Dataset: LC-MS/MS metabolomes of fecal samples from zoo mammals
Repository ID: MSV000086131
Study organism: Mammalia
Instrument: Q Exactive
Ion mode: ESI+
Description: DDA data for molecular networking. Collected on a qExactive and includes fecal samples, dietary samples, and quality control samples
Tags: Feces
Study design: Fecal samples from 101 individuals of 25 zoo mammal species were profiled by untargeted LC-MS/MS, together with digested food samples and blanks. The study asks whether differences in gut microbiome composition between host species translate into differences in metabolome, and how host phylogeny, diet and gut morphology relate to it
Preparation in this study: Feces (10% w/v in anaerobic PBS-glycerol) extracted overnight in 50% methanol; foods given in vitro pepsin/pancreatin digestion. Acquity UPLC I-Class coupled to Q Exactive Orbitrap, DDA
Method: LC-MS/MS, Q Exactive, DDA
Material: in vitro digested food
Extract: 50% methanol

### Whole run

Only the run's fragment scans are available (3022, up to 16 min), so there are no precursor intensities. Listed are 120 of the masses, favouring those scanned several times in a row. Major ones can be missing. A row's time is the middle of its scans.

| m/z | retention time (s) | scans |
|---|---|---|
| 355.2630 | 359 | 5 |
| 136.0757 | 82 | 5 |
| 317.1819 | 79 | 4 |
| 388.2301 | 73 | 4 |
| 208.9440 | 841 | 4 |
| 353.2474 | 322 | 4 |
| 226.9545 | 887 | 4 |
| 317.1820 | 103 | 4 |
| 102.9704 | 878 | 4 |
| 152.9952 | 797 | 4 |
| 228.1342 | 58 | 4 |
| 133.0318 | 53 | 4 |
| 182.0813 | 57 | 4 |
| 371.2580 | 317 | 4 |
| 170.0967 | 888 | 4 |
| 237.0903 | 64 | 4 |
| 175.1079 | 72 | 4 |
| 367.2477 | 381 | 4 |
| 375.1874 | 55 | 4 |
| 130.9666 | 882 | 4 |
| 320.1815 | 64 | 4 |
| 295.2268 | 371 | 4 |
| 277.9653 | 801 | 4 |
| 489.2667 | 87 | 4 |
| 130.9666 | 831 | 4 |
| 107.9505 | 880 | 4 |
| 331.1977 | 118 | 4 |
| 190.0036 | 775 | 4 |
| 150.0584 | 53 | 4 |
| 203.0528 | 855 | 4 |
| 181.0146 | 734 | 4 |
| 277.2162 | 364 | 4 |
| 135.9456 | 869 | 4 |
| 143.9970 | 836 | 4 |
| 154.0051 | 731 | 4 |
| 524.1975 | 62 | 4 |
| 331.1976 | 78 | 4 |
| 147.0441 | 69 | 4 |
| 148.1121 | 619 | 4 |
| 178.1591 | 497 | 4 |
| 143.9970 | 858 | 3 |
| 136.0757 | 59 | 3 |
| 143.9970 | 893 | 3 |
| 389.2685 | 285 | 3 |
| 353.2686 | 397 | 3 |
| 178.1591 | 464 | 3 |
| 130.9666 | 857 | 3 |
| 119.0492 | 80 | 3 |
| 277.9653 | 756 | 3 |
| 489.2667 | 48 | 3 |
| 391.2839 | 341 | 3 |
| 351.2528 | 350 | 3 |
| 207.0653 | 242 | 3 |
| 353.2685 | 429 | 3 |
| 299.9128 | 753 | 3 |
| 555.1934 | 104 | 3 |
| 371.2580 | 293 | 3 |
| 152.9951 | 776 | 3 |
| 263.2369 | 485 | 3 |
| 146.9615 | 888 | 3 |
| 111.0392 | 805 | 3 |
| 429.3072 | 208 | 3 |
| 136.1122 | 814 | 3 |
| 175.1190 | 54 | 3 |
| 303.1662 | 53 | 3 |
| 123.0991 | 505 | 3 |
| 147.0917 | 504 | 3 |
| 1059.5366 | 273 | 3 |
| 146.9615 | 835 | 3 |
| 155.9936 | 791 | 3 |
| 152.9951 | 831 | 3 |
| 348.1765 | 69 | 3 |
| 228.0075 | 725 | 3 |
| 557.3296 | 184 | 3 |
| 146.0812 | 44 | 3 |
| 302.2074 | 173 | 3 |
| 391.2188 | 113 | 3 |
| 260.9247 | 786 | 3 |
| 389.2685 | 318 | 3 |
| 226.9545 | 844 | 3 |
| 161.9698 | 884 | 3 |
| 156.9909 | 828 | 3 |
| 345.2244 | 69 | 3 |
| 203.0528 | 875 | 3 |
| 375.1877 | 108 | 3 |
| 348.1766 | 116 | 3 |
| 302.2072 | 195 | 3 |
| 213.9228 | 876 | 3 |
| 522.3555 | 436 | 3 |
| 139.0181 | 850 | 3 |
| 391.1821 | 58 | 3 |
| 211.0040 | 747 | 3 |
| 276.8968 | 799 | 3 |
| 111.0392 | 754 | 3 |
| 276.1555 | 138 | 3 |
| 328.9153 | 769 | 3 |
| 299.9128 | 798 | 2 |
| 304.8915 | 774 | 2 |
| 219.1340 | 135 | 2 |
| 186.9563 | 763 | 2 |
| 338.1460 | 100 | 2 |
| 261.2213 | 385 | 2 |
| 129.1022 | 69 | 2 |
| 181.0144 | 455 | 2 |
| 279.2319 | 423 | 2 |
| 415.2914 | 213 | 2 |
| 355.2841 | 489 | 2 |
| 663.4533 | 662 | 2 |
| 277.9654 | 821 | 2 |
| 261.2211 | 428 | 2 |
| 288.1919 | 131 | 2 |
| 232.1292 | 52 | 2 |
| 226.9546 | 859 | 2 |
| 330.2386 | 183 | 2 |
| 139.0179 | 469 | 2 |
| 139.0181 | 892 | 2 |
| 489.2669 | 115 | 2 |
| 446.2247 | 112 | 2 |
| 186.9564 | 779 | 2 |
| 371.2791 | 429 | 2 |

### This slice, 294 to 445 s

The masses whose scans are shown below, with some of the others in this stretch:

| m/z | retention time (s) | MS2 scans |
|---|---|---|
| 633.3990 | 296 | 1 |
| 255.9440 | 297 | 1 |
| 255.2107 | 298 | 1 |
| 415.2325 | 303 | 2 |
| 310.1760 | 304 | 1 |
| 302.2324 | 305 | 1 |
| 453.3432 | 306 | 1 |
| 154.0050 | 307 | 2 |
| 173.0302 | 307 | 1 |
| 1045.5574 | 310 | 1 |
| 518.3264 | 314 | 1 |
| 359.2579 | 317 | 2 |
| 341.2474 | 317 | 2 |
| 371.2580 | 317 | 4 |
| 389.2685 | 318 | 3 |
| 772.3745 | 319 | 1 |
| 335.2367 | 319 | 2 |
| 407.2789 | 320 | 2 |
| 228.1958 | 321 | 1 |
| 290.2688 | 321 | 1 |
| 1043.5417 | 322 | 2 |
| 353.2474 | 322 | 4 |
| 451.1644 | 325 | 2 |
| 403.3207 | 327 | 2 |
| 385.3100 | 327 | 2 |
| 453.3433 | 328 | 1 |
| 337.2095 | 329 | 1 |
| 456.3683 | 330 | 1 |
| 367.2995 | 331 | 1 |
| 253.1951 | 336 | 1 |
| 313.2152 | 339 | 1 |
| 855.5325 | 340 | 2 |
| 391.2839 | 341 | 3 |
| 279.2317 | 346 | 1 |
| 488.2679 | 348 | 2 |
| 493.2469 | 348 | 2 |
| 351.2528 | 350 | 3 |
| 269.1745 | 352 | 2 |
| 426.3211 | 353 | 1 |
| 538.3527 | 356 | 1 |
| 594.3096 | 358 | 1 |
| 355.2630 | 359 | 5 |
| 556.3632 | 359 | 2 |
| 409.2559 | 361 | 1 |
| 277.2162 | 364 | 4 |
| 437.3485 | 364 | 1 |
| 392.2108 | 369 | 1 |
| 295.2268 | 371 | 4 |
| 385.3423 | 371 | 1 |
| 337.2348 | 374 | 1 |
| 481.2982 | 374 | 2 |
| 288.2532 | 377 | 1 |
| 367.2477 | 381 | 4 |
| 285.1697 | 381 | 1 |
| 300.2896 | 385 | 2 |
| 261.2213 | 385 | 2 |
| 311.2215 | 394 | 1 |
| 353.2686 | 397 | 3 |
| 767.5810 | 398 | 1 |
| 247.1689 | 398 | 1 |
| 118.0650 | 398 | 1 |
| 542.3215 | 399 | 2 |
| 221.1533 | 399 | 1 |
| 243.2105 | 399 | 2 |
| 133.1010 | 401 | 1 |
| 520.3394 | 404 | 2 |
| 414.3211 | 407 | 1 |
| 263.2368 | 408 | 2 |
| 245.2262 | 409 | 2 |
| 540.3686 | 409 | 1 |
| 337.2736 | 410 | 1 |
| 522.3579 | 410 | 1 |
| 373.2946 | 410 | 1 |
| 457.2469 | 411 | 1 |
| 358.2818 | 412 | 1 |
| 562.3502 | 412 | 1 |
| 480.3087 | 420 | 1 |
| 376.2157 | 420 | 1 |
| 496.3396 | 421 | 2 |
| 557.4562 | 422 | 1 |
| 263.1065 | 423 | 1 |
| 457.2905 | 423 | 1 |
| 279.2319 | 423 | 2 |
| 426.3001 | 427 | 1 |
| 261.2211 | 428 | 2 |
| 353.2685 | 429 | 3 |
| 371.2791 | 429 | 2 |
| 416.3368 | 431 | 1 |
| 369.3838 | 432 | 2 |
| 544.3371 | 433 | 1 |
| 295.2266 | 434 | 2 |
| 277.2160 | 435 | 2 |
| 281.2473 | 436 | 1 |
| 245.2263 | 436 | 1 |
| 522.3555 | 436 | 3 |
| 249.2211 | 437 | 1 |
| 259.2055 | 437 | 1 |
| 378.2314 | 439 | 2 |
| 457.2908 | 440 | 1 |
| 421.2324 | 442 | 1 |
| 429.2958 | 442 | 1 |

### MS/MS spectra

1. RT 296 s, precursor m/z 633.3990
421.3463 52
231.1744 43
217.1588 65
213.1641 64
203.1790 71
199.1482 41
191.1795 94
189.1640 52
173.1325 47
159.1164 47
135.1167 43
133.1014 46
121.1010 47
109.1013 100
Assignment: C36H57O9+; most likely C36H56O9 as [M+H]+. No structure assigned. Confidence 0.78.
Peaks: 109.1013 C8H13+; 121.1010 C9H13+; 133.1014 C10H13+; 135.1167 C10H15+; 159.1164 C12H15+; 173.1325 C13H17+; 189.1640 C14H21+; 191.1795 C14H23+; 199.1482 C15H19+; 203.1790 C15H23+; 213.1641 C16H21+; 217.1588 C15H21O+; 231.1744 C16H23O+; 421.3463 C30H45O+

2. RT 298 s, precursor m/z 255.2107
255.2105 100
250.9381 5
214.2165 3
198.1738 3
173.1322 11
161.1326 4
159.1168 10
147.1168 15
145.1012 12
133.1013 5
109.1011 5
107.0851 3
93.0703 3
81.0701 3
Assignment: The ion is C19H27+. Confidence 1.00. Class: Steroids and steroid derivatives.
Peaks: 81.0701 C6H9+ loss of C13H18; 93.0703 C7H9+ loss of C12H18; 107.0851 C8H11+ loss of C11H16; 109.1011 C8H13+ loss of C11H14; 133.1013 C10H13+ loss of C9H14; 145.1012 C11H13+ loss of C8H14; 147.1168 C11H15+ loss of C8H12; 159.1168 C12H15+ loss of C7H12; 161.1326 C12H17+ loss of C7H10; 173.1322 C13H17+ loss of C6H10; 255.2105 C19H27+ (precursor)

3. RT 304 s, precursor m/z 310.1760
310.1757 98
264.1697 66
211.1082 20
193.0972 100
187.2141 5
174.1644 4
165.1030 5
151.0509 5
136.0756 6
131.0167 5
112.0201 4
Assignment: C15H24N3O4+; most likely C15H23N3O4 as [M+H]+. No structure assigned. Confidence 0.94.
Peaks: 136.0756 C8H10NO+ loss of C7H14N2O3; 151.0509 C7H7N2O2+ loss of C8H17NO2; 165.1030 C9H13N2O+ loss of C6H11NO3; 193.0972 C10H13N2O2+ loss of C5H11NO2; 211.1082 C10H15N2O3+ loss of C5H9NO; 264.1697 C14H22N3O2+ loss of CH2O2; 310.1757 C15H24N3O4+ (precursor)

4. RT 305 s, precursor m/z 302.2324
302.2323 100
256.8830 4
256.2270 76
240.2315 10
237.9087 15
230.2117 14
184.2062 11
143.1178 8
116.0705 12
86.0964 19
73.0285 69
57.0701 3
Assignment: Tentative composition C16H32NO4+. Confidence 0.89.
Peaks: 57.0701 C4H9+; 73.0285 C3H5O2+; 86.0964 C5H12N+; 116.0705 C5H10NO2+ loss of C11H22O2; 184.2062 C12H26N+ loss of C4H6O4; 230.2117 C13H28NO2+ loss of C3H4O2; 240.2315 C15H30NO+ loss of CH2O3; 256.2270 C15H30NO2+ loss of CH2O2; 302.2323 C16H32NO4+ (precursor)

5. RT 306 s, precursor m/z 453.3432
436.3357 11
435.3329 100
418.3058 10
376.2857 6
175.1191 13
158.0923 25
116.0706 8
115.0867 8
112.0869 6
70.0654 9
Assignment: C24H45N4O4+; most likely C24H44N4O4 as [M+H]+. No structure assigned. Confidence 0.97.
Peaks: 70.0654 C4H8N+; 112.0869 C5H10N3+; 115.0867 C5H11N2O+; 116.0706 C5H10NO2+; 158.0923 C6H12N3O2+; 175.1191 C6H15N4O2+; 376.2857 C23H38NO3+ loss of CH7N3O; 418.3058 C24H40N3O3+ loss of H2O + NH3; 435.3329 C24H43N4O3+ loss of H2O

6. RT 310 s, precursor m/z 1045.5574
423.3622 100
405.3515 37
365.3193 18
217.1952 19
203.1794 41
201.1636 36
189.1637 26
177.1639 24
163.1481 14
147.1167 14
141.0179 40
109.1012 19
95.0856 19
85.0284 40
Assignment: C52H85O21+; most likely C52H84O21 as [M+H]+. No structure assigned. Confidence 0.88.
Peaks: 85.0284 C4H5O2+; 95.0856 C7H11+; 109.1012 C8H13+; 141.0179 C6H5O4+; 147.1167 C11H15+; 163.1481 C12H19+; 177.1639 C13H21+; 189.1637 C14H21+; 201.1636 C15H21+; 203.1794 C15H23+; 217.1952 C16H25+; 365.3193 C27H41+; 405.3515 C30H45+; 423.3622 C30H47O+

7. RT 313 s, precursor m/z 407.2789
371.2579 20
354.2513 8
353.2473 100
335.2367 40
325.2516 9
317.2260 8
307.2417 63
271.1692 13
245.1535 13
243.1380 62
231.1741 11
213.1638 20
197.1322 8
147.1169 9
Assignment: [M+H]+, C24H38O5, CC(CCC(=O)O)C1CCC2C3C(O)CC4CC(O)CCC4(C)C3CC(=O)C12C, 3-alpha-7-beta-12-keto [level 2].
Peaks: 147.1169 C11H15+; 197.1322 C15H17+; 213.1638 C16H21+ loss of C8H18O5; 231.1741 C16H23O+ loss of C8H16O4; 245.1535 C16H21O2+ loss of C8H18O3; 307.2417 C23H31+; 317.2260 C24H29+; 325.2516 C23H33O+; 335.2367 C24H31O+; 353.2473 C24H33O2+ loss of 3 H2O; 371.2579 C24H35O3+ loss of 2 H2O

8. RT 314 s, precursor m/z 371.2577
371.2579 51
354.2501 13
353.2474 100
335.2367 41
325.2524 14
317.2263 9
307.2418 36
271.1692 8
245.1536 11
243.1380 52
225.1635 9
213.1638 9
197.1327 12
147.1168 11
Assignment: Appears at about the same time as scan 7, and the two masses fit one molecule, C24H38O5, as [M+H]+ there and [M+H-2H2O]+ here. That would make the ion C24H35O3+.
Peaks: 147.1168 C11H15+; 197.1327 C15H17+ loss of C9H18O3; 213.1638 C16H21+ loss of C8H14O3; 225.1635 C17H21+ loss of C7H14O3; 243.1380 C16H19O2+ loss of C8H16O; 245.1536 C16H21O2+ loss of C8H14O; 271.1692 C18H23O2+ loss of C6H12O; 307.2418 C23H31+ loss of CH2O2 + H2O; 317.2263 C24H29+ loss of 3 H2O; 325.2524 C23H33O+ loss of CH2O2; 335.2367 C24H31O+ loss of 2 H2O; 353.2474 C24H33O2+ loss of H2O; 371.2579 C24H35O3+ (precursor)

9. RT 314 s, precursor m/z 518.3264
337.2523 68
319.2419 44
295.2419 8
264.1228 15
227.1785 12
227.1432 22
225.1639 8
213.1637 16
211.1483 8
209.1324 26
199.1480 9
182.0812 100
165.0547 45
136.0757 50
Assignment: Level 3: related to the [M+H-2H2O]+ ion of Tyr-DCA, CC(CCC(=O)NC(Cc1ccc(O)cc1)C(=O)O)C1CCC2C3CCC4CC(O)CCC4(C)C3CC(O)C12C, with -H2 (-2.0157 Da). That gives C33H44NO4+. The formula is firmer than the structure.
Peaks: 136.0757 C8H10NO+; 165.0547 C9H9O3+; 182.0812 C9H12NO3+; 199.1480 C15H19+; 209.1324 C16H17+; 211.1483 C16H19+; 213.1637 C16H21+; 225.1639 C17H21+; 227.1432 C16H19O+; 227.1785 C17H23+; 264.1228 C14H18NO4+; 319.2419 C24H31+ loss of C9H13NO4; 337.2523 C24H33O+ loss of C9H11NO3

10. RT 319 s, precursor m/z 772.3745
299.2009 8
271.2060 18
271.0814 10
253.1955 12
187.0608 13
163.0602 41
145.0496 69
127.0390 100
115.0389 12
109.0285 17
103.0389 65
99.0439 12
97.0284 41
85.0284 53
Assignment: Tentative composition C37H58NO16+. Confidence 0.80.
Peaks: 85.0284 C4H5O2+; 97.0284 C5H5O2+; 99.0439 C5H7O2+; 103.0389 C4H7O3+; 109.0285 C6H5O2+; 115.0389 C5H7O3+; 127.0390 C6H7O3+; 145.0496 C6H9O4+; 163.0602 C6H11O5+; 187.0608 C8H11O5+; 253.1955 C19H25+; 271.0814 C12H15O7+; 271.2060 C19H27O+; 299.2009 C20H27O2+

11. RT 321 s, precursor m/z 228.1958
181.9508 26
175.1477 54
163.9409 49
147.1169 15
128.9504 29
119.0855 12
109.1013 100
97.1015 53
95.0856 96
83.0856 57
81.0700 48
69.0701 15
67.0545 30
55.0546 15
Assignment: The ion is C13H26NO2+. Confidence 1.00.
Peaks: 55.0546 C4H7+ loss of C9H19NO2; 67.0545 C5H7+ loss of C8H19NO2; 69.0701 C5H9+ loss of C8H17NO2; 81.0700 C6H9+ loss of C7H17NO2; 83.0856 C6H11+ loss of C7H15NO2; 95.0856 C7H11+ loss of C6H15NO2; 97.1015 C7H13+ loss of C6H13NO2; 109.1013 C8H13+ loss of C5H13NO2; 119.0855 C9H11+; 147.1169 C11H15+; 175.1477 C13H19+ loss of 2 H2O + NH3

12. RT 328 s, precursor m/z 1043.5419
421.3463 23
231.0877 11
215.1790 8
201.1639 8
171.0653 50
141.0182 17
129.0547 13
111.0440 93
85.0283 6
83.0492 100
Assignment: The ion is C52H83O21+. Confidence 0.97.
Peaks: 83.0492 C5H7O+; 85.0283 C4H5O2+; 111.0440 C6H7O2+; 129.0547 C6H9O3+; 141.0182 C6H5O4+; 171.0653 C8H11O4+; 201.1639 C15H21+; 215.1790 C16H23+; 421.3463 C30H45O+

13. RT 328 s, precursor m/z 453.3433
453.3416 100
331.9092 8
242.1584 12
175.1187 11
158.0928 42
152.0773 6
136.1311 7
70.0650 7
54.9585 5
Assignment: Tentative composition C24H45N4O4+. Confidence 0.71.
Peaks: 70.0650 C4H8N+; 158.0928 C6H12N3O2+; 175.1187 C6H15N4O2+; 453.3416 C24H45N4O4+ (precursor)

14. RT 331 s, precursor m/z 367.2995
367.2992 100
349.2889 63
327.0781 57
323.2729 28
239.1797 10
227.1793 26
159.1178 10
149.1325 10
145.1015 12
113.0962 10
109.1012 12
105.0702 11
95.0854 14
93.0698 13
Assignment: The ion is C26H39O+. Confidence 0.97.
Peaks: 93.0698 C7H9+; 95.0854 C7H11+; 105.0702 C8H9+; 109.1012 C8H13+; 113.0962 C7H13O+; 145.1015 C11H13+; 149.1325 C11H17+; 159.1178 C12H15+; 227.1793 C17H23+ loss of C9H16O; 239.1797 C18H23+ loss of C8H16O; 323.2729 C24H35+ loss of C2H4O; 349.2889 C26H37+ loss of H2O; 367.2992 C26H39O+ (precursor)

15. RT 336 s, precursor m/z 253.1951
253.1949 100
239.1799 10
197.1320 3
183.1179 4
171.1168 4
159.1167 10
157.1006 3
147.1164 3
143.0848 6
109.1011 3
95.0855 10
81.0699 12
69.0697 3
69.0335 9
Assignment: The ion is C19H25+. Confidence 0.94.
Ranked candidates for C19H28O2 [M+H-2H2O]+: COC1CCC2C3CCC4=CC(=O)CCC4C3CCC12C: 0.13; Dehydroepiandrosterone, CC12CCC3C(CC=C4CC(O)CCC43C)C1CCC2=O: 0.12; other: 0.75
Peaks: 69.0697 C5H9+ loss of C14H16; 81.0699 C6H9+ loss of C13H16; 95.0855 C7H11+ loss of C12H14; 109.1011 C8H13+ loss of C11H12; 143.0848 C11H11+ loss of C8H14; 147.1164 C11H15+ loss of C8H10; 157.1006 C12H13+ loss of C7H12; 159.1167 C12H15+ loss of C7H10; 171.1168 C13H15+ loss of C6H10; 197.1320 C15H17+ loss of C4H8; 239.1799 C18H23+ loss of CH2; 253.1949 C19H25+ (precursor)

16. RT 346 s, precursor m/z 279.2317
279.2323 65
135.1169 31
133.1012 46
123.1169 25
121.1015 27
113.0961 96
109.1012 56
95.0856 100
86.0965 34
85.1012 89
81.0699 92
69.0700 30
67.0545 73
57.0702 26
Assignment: Low-mass fragments fit 135.1169 C10H15+, 133.1012 C10H13+, 123.1169 C9H15+, 121.1015 C9H13+, 113.0961 C7H13O+, 109.1012 C8H13+, 95.0856 C7H11+, 86.0965 C5H12N+, 85.1012 C6H13+, 81.0699 C6H9+, 69.0700 C5H9+, 67.0545 C5H7+, 57.0702 C4H9+. Possible markers: 86.0965 (leucine or isoleucine immonium).

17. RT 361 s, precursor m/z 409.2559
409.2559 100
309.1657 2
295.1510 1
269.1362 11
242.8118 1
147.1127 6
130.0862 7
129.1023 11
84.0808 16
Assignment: Low-mass fragments fit 147.1127 C6H15N2O2+, 130.0862 C6H12NO2+, 129.1023 C6H13N2O+, 84.0808 C5H10N+. Possible markers: 84.0808 (lysine or pipecolate immonium). Formula candidates: C19H33N6O4+, score 0.28.

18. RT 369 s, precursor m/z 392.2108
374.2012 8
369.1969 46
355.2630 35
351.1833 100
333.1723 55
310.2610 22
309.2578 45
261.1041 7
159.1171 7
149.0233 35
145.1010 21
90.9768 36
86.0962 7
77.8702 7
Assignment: Low-mass fragments fit 159.1171 C12H15+, 145.1010 C11H13+, 86.0962 C5H12N+.

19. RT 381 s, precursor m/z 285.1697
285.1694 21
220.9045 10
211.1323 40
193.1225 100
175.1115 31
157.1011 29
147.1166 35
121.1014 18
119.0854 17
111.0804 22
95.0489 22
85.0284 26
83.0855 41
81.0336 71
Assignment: C15H25O5+; most likely C15H24O5 as [M+H]+. No structure assigned. Confidence 0.72. Class: Fatty Acyls.
Ranked candidates for C15H24O5 [M+H]+: O=C(CCCCCCCc1ccco1)OCC(O)CO (in silico): 0.11; CCC=CCC1C(=O)CCC1CC(=O)OCC(O)CO: 0.10; other: 0.79
Peaks: 81.0336 C5H5O+; 83.0855 C6H11+; 85.0284 C4H5O2+; 95.0489 C6H7O+ loss of C9H18O4; 111.0804 C7H11O+ loss of C8H14O4; 119.0854 C9H11+ loss of C6H14O5; 121.1014 C9H13+ loss of C6H12O5; 147.1166 C11H15+ loss of C4H10O5; 157.1011 C12H13+; 175.1115 C12H15O+; 193.1225 C12H17O2+ loss of C3H8O3; 211.1323 C12H19O3+ loss of C3H6O2; 285.1694 C15H25O5+ (precursor)

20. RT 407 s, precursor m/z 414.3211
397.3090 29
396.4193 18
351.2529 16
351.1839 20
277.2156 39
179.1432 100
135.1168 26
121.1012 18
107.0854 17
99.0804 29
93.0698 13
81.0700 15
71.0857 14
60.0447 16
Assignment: C23H44NO5+; most likely C23H40O5 as [M+NH4]+. No structure assigned. Confidence 0.80.
Peaks: 71.0857 C5H11+; 81.0700 C6H9+; 93.0698 C7H9+; 99.0804 C6H11O+; 107.0854 C8H11+; 121.1012 C9H13+; 135.1168 C10H15+; 179.1432 C12H19O+; 351.2529 C21H35O4+

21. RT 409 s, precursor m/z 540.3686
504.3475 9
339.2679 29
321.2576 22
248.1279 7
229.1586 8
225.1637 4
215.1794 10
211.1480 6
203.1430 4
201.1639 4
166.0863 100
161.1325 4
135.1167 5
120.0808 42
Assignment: Phe-DCA, C33H49NO5, [M+H]+, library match (level 2). SMILES CC12C(O)CC3C(CCC4CC(O)CCC43C)C1CCC2C(C)CCC(=O)NC(Cc1ccccc1)C(=O)O Alternative with the same formula: Phe-HDCA (CC(CCC(=O)NC(Cc1ccccc1)C(=O)O)C1CCC2C3CC(O)C4CC(O)CCC4(C)C3CCC12C).
Peaks: 120.0808 C8H10N+; 135.1167 C10H15+; 161.1325 C12H17+; 166.0863 C9H12NO2+; 201.1639 C15H21+; 203.1430 C14H19O+; 211.1480 C16H19+; 215.1794 C16H23+; 225.1637 C17H21+; 229.1586 C16H21O+; 248.1279 C14H18NO3+; 321.2576 C24H33+; 339.2679 C24H35O+; 504.3475 C33H46NO3+ loss of 2 H2O

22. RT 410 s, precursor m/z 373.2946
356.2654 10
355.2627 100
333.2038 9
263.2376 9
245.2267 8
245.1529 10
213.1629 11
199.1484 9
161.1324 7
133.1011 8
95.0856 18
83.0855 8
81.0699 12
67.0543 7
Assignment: The ion is C21H41O5+. A better scan would help confirm this. Some main peaks are unassigned, so the spectrum may be mixed.

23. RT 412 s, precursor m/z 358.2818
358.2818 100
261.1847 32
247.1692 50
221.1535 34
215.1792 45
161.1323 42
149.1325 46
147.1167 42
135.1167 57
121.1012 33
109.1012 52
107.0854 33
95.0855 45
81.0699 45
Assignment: Likely Deoxycholic acid, CC(CCC(=O)O)C1CCC2C3CCC4CC(O)CCC4(C)C3CC(O)C12C or a close isomer (C24H40O4, [M+H-2H2O]+). What was isolated is the M+1 isotope of that ion. Confidence 0.77.

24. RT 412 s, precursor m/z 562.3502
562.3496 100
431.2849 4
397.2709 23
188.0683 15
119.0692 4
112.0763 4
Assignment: Elutes with scan 21, and together they fit one molecule, C33H49NO5, as [M+H]+ there and [M+Na]+ here. Likely Phe-DCA, CC(CCC(=O)NC(Cc1ccccc1)C(=O)O)C1CCC2C3CCC4CC(O)CCC4(C)C3CC(O)C12C or a close isomer (C33H49NO5, [M+Na]+). Confidence 0.81.
Ranked candidates for C33H49NO5 [M+Na]+: Phe-DCA, CC(CCC(=O)NC(Cc1ccccc1)C(=O)O)C1CCC2C3CCC4CC(O)CCC4(C)C3CC(O)C12C: 0.49; Phenylalanine conjugated chenodeoxycholic acid, CC(CCC(=O)NC(Cc1ccccc1)C(=O)O)C1CCC2C3C(O)CC4CC(O)CCC4(C)C3CCC12C: 0.07; other: 0.44
Peaks: 112.0763 C6H10NO+; 188.0683 C9H11NNaO2+; 397.2709 C24H38NaO3+ loss of C9H11NO2; 562.3496 C33H49NNaO5+ (precursor)

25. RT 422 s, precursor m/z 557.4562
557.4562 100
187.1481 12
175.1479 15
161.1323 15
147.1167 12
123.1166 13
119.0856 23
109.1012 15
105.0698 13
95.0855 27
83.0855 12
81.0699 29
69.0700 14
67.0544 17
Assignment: Tentative composition C36H61O4+. Confidence 0.70.
Peaks: 67.0544 C5H7+; 69.0700 C5H9+; 81.0699 C6H9+; 83.0855 C6H11+; 95.0855 C7H11+; 105.0698 C8H9+; 109.1012 C8H13+; 119.0856 C9H11+; 123.1166 C9H15+; 147.1167 C11H15+; 161.1323 C12H17+; 175.1479 C13H19+; 187.1481 C14H19+; 557.4562 C36H61O4+ (precursor)

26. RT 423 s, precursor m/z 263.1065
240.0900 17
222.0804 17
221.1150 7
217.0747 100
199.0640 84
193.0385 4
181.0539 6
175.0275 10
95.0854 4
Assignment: Tentative composition C18H15O2+. The call may need more than this one scan. Some main peaks are unassigned, so the spectrum may be mixed.

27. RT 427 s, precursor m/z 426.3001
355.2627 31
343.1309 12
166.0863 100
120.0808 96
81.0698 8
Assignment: Tentative: FA 18:3 amide of phenylalanine (C27H39NO3, [M+H]+).
Peaks: 81.0698 C6H9+; 120.0808 C8H10N+; 166.0863 C9H12NO2+

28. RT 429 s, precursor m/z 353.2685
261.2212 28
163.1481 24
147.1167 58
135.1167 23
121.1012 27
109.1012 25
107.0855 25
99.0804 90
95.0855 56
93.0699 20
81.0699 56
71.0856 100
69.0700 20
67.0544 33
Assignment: The ion is C21H37O4+. Confidence 1.00.
Peaks: 67.0544 C5H7+; 69.0700 C5H9+; 71.0856 C5H11+; 81.0699 C6H9+; 93.0699 C7H9+; 95.0855 C7H11+; 99.0804 C6H11O+; 107.0855 C8H11+; 109.1012 C8H13+; 121.1012 C9H13+; 135.1167 C10H15+; 147.1167 C11H15+; 163.1481 C12H19+ loss of C9H18O4; 261.2212 C18H29O+ loss of C3H8O3

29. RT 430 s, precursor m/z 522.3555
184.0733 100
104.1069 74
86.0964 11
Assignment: LPC 18:1, C26H52NO7P, [M+H]+; lysophosphatidylcholine by its class-specific fragments.
Peaks: 86.0964 C5H12N+; 104.1069 C5H14NO+; 184.0733 C5H15NO4P+

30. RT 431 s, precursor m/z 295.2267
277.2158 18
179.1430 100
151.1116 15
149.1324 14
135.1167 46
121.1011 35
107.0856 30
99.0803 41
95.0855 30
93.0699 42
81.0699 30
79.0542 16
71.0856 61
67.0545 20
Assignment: C18H30O3, seen as [M+H]+: FA 18:3;O.
Peaks: 67.0545 C5H7+; 71.0856 C5H11+; 79.0542 C6H7+; 81.0699 C6H9+; 93.0699 C7H9+; 95.0855 C7H11+; 99.0803 C6H11O+ loss of C12H20O2; 107.0856 C8H11+ loss of C10H20O3; 121.1011 C9H13+ loss of C9H18O3; 135.1167 C10H15+ loss of C8H16O3; 149.1324 C11H17+ loss of C7H14O3; 151.1116 C10H15O+ loss of C8H16O2; 179.1430 C12H19O+ loss of C6H12O2; 277.2158 C18H29O2+ loss of H2O

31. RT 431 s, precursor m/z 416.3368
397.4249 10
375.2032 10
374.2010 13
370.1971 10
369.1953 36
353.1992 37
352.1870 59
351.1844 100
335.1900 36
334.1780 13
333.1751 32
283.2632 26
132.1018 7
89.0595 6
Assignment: Low-mass fragments fit 132.1018 C6H14NO2+, 89.0595 C4H9O2+.

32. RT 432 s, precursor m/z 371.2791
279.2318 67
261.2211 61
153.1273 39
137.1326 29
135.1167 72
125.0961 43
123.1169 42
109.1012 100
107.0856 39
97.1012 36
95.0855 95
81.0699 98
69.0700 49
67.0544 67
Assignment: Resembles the [M+H]+ spectrum of MG 18:3 (m/z 353.2686); the precursor differs by +H2O. That gives C21H39O5+. Suggests water added: a hydrated form, or a less dehydrated ion of the same compound. The scaffold is a hypothesis.
Peaks: 67.0544 C5H7+; 69.0700 C5H9+; 81.0699 C6H9+; 95.0855 C7H11+; 97.1012 C7H13+; 107.0856 C8H11+; 109.1012 C8H13+; 123.1169 C9H15+; 125.0961 C8H13O+; 135.1167 C10H15+; 137.1326 C10H17+; 153.1273 C10H17O+; 261.2211 C18H29O+; 279.2318 C18H31O2+ loss of C3H8O3

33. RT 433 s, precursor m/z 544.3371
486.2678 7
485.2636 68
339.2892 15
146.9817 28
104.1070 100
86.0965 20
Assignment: Appears at about the same time as scan 29, and the two masses fit one molecule, C26H52NO7P, as [M+H]+ there and [M+Na]+ here. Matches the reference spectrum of LPC 18:1: C26H52NO7P, ion [M+Na]+. Double-bond position and branching are not determined.
Peaks: 86.0965 C5H12N+; 104.1070 C5H14NO+; 146.9817 C2H5NaO4P+; 339.2892 C21H39O3+; 485.2636 C23H43NaO7P+ loss of C3H9N

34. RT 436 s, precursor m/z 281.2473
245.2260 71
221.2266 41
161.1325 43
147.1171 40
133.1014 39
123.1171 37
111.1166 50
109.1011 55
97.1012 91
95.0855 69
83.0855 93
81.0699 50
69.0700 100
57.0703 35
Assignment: The ion is C18H33O2+. Confidence 1.00.
Peaks: 57.0703 C4H9+; 69.0700 C5H9+; 81.0699 C6H9+; 83.0855 C6H11+ loss of C12H22O2; 95.0855 C7H11+ loss of C11H22O2; 97.1012 C7H13+ loss of C11H20O2; 109.1011 C8H13+ loss of C10H20O2; 111.1166 C8H15+ loss of C10H18O2; 123.1171 C9H15+ loss of C9H18O2; 133.1014 C10H13+; 147.1171 C11H15+; 221.2266 C16H29+ loss of C2H4O2; 245.2260 C18H29+ loss of 2 H2O

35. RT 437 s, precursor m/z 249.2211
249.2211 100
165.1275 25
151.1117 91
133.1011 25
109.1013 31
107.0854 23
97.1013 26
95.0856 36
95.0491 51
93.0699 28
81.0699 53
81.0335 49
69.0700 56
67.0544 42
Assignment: The ion is C17H29O+. Confidence 1.00.
Peaks: 67.0544 C5H7+ loss of C12H22O; 69.0700 C5H9+ loss of C12H20O; 81.0335 C5H5O+ loss of C12H24; 81.0699 C6H9+ loss of C11H20O; 93.0699 C7H9+ loss of C10H20O; 95.0491 C6H7O+ loss of C11H22; 95.0856 C7H11+ loss of C10H18O; 97.1013 C7H13+ loss of C10H16O; 107.0854 C8H11+ loss of C9H18O; 109.1013 C8H13+ loss of C9H16O; 133.1011 C10H13+ loss of C7H16O; 151.1117 C10H15O+ loss of C7H14; 165.1275 C11H17O+ loss of C6H12; 249.2211 C17H29O+ (precursor)

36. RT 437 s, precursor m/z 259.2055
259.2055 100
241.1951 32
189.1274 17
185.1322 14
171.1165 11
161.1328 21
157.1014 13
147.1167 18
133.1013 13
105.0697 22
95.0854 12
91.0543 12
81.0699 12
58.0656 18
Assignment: Comes out with scan 30, and together they fit one molecule, C18H30O3, as [M+H]+ there and [M+H-2H2O]+ here. So this ion is probably C18H27O+.
Peaks: 81.0699 C6H9+ loss of C12H18O; 91.0543 C7H7+ loss of C11H20O; 95.0854 C7H11+ loss of C11H16O; 105.0697 C8H9+ loss of C10H18O; 133.1013 C10H13+ loss of C8H14O; 147.1167 C11H15+ loss of C7H12O; 157.1014 C12H13+ loss of C6H14O; 161.1328 C12H17+ loss of C6H10O; 171.1165 C13H15+ loss of C5H12O; 185.1322 C14H17+ loss of C4H10O; 189.1274 C13H17O+ loss of C5H10; 241.1951 C18H25+ loss of H2O; 259.2055 C18H27O+ (precursor)

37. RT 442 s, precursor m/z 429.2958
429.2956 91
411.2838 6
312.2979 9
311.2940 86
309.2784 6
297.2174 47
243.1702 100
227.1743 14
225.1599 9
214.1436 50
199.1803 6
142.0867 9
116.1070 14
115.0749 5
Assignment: C22H41N2O6+; most likely C22H40N2O6 as [M+H]+. No structure assigned. Confidence 0.70.
Peaks: 115.0749 C6H11O2+; 116.1070 C6H14NO+; 142.0867 C7H12NO2+; 199.1803 C11H23N2O+; 214.1436 C11H20NO3+; 225.1599 C12H21N2O2+; 243.1702 C12H23N2O3+ loss of C10H18O3; 297.2174 C16H29N2O3+ loss of C6H12O3; 309.2784 C20H37O2+ loss of C2H4N2O4; 311.2940 C20H39O2+ loss of C2H2N2O4; 429.2956 C22H41N2O6+ (precursor)

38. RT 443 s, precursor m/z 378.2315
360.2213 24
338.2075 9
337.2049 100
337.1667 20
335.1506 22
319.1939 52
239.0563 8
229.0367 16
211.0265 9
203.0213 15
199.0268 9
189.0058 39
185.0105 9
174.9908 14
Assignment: Neutral losses: H2O to 360.2213. Formula candidates: C18H36NO5S+, score 0.11.

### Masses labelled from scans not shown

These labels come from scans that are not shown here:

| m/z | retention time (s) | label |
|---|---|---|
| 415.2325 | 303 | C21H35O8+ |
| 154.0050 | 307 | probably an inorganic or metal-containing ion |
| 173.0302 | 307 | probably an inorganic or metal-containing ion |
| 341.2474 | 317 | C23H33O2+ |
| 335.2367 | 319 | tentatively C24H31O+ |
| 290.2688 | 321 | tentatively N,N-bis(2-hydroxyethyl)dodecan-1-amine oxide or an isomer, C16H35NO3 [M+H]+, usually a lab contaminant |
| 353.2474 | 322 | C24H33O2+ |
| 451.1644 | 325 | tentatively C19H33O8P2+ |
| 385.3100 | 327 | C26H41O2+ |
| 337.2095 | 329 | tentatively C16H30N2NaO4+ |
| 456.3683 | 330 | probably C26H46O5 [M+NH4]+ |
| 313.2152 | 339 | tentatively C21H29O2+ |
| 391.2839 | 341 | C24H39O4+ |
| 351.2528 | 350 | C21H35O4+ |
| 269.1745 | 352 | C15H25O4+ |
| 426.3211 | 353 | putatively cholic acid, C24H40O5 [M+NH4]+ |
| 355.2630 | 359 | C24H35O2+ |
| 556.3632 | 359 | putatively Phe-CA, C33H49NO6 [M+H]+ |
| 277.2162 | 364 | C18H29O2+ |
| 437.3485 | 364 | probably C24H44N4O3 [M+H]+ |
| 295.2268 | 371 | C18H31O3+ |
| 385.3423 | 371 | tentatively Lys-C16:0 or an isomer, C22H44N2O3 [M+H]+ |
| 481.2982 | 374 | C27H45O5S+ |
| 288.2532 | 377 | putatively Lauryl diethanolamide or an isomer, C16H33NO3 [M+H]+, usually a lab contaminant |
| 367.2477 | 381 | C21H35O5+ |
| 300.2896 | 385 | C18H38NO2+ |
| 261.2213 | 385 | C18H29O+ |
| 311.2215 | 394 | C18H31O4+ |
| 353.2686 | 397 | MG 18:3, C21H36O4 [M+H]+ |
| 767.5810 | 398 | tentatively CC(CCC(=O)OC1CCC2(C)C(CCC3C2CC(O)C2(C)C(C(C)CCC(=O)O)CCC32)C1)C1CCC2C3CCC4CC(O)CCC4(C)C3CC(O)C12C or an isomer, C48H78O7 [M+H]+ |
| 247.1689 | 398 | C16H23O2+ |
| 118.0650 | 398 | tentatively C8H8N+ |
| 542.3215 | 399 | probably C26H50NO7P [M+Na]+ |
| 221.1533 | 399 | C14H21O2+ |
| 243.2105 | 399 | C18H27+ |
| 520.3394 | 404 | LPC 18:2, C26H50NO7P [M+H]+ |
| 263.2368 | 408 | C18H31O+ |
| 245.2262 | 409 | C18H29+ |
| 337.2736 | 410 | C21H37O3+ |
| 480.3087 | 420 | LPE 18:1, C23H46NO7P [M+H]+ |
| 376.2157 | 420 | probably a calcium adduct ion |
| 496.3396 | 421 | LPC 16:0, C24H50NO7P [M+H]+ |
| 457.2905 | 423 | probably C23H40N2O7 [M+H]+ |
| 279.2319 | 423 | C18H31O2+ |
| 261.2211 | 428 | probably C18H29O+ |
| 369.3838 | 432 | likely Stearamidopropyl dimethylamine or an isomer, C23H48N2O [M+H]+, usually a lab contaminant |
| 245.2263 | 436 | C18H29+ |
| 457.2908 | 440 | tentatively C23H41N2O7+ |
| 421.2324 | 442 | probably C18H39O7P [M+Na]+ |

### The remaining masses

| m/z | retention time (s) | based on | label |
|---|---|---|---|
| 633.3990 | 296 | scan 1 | probably C36H56O9 [M+H]+ |
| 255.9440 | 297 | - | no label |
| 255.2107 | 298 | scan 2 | C19H27+ |
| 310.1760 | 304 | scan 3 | probably C15H23N3O4 [M+H]+ |
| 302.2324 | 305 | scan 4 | tentatively C16H32NO4+ |
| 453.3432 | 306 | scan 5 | probably C24H44N4O4 [M+H]+ |
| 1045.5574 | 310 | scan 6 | probably C52H84O21 [M+H]+ |
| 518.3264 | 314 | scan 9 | C33H44NO4+ |
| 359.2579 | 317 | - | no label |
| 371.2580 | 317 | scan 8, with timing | probably [M+H-2H2O]+ of the molecule that gives 407.2789 (putatively 3-alpha-7-beta-12-keto) |
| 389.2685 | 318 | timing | probably [M+H-H2O]+ of the molecule that gives 407.2789 (putatively 3-alpha-7-beta-12-keto) |
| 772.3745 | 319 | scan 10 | tentatively C37H58NO16+ |
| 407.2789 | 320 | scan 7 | putatively 3-alpha-7-beta-12-keto, C24H38O5 [M+H]+ |
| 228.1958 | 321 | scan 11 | C13H26NO2+ |
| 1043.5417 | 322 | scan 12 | C52H83O21+ |
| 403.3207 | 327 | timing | probably [M+H-2H2O]+ of the molecule that gives 456.3683 (C26H46O5) |
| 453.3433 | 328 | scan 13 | tentatively C24H45N4O4+ |
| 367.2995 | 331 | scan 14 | C26H39O+ |
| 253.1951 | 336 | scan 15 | C19H25+ |
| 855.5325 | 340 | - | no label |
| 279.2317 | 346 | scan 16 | no label |
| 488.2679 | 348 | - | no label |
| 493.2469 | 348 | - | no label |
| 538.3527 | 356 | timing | probably [M+H-H2O]+ of the molecule that gives 556.3632 (putatively Phe-CA) |
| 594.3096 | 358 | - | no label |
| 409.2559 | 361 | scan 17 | no label |
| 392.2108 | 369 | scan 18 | no label |
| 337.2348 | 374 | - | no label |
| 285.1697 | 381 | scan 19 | probably C15H24O5 [M+H]+ |
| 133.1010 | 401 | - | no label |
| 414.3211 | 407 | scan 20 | probably C23H40O5 [M+NH4]+ |
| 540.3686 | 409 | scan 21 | putatively Phe-DCA or an isomer, C33H49NO5 [M+H]+ |
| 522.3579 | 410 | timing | probably [M+H-H2O]+ of the molecule that gives 540.3686 (putatively Phe-DCA or an isomer) |
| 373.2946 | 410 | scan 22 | probably C21H41O5+ (the spectrum may be mixed) |
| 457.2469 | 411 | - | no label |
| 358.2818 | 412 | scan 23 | perhaps an isotope peak of C24H37O2+ |
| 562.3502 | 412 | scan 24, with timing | probably [M+Na]+ of the molecule that gives 540.3686 (putatively Phe-DCA or an isomer) |
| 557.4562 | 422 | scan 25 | tentatively C36H61O4+ |
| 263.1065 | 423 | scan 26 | tentatively C18H15O2+ (the spectrum may be mixed) |
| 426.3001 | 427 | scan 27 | tentatively FA 18:3 amide of phenylalanine or an isomer, C27H39NO3 [M+H]+ |
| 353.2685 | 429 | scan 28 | C21H37O4+ |
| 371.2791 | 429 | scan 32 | C21H39O5+ |
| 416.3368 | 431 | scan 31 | no label |
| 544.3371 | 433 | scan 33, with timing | probably [M+Na]+ of the molecule that gives 522.3555 (LPC 18:1) |
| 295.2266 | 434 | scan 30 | putatively FA 18:3;O, C18H30O3 [M+H]+ |
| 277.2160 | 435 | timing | probably [M+H-H2O]+ of the molecule that gives 295.2266 (putatively FA 18:3;O) |
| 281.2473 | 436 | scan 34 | C18H33O2+ |
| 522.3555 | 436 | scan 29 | LPC 18:1, C26H52NO7P [M+H]+ |
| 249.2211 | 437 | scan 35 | C17H29O+ |
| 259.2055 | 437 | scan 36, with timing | probably [M+H-2H2O]+ of the molecule that gives 295.2266 (putatively FA 18:3;O) |
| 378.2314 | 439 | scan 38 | no label |
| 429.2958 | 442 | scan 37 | probably C22H40N2O6 [M+H]+ |

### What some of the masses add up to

- At 320 s, 3 masses probably come from one molecule, putatively 3-alpha-7-beta-12-keto (C24H38O5): 407.2789 [M+H]+, 389.2685 [M+H-H2O]+ and 371.2580 [M+H-2H2O]+.
- At 330 s, 2 masses probably come from one molecule, C26H46O5: 456.3683 [M+NH4]+ and 403.3207 [M+H-2H2O]+.
- At 359 s, 2 masses probably come from one molecule, putatively Phe-CA (C33H49NO6): 556.3632 [M+H]+ and 538.3527 [M+H-H2O]+.
- At 409 s, 3 masses probably come from one molecule, putatively Phe-DCA or an isomer (C33H49NO5): 540.3686 [M+H]+, 562.3502 [M+Na]+ and 522.3579 [M+H-H2O]+.
- At 434 s, 3 masses probably come from one molecule, putatively FA 18:3;O (C18H30O3): 295.2266 [M+H]+, 277.2160 [M+H-H2O]+ and 259.2055 [M+H-2H2O]+.
- At 436 s, 2 masses probably come from one molecule, LPC 18:1 (C26H52NO7P): 522.3555 [M+H]+ and 544.3371 [M+Na]+.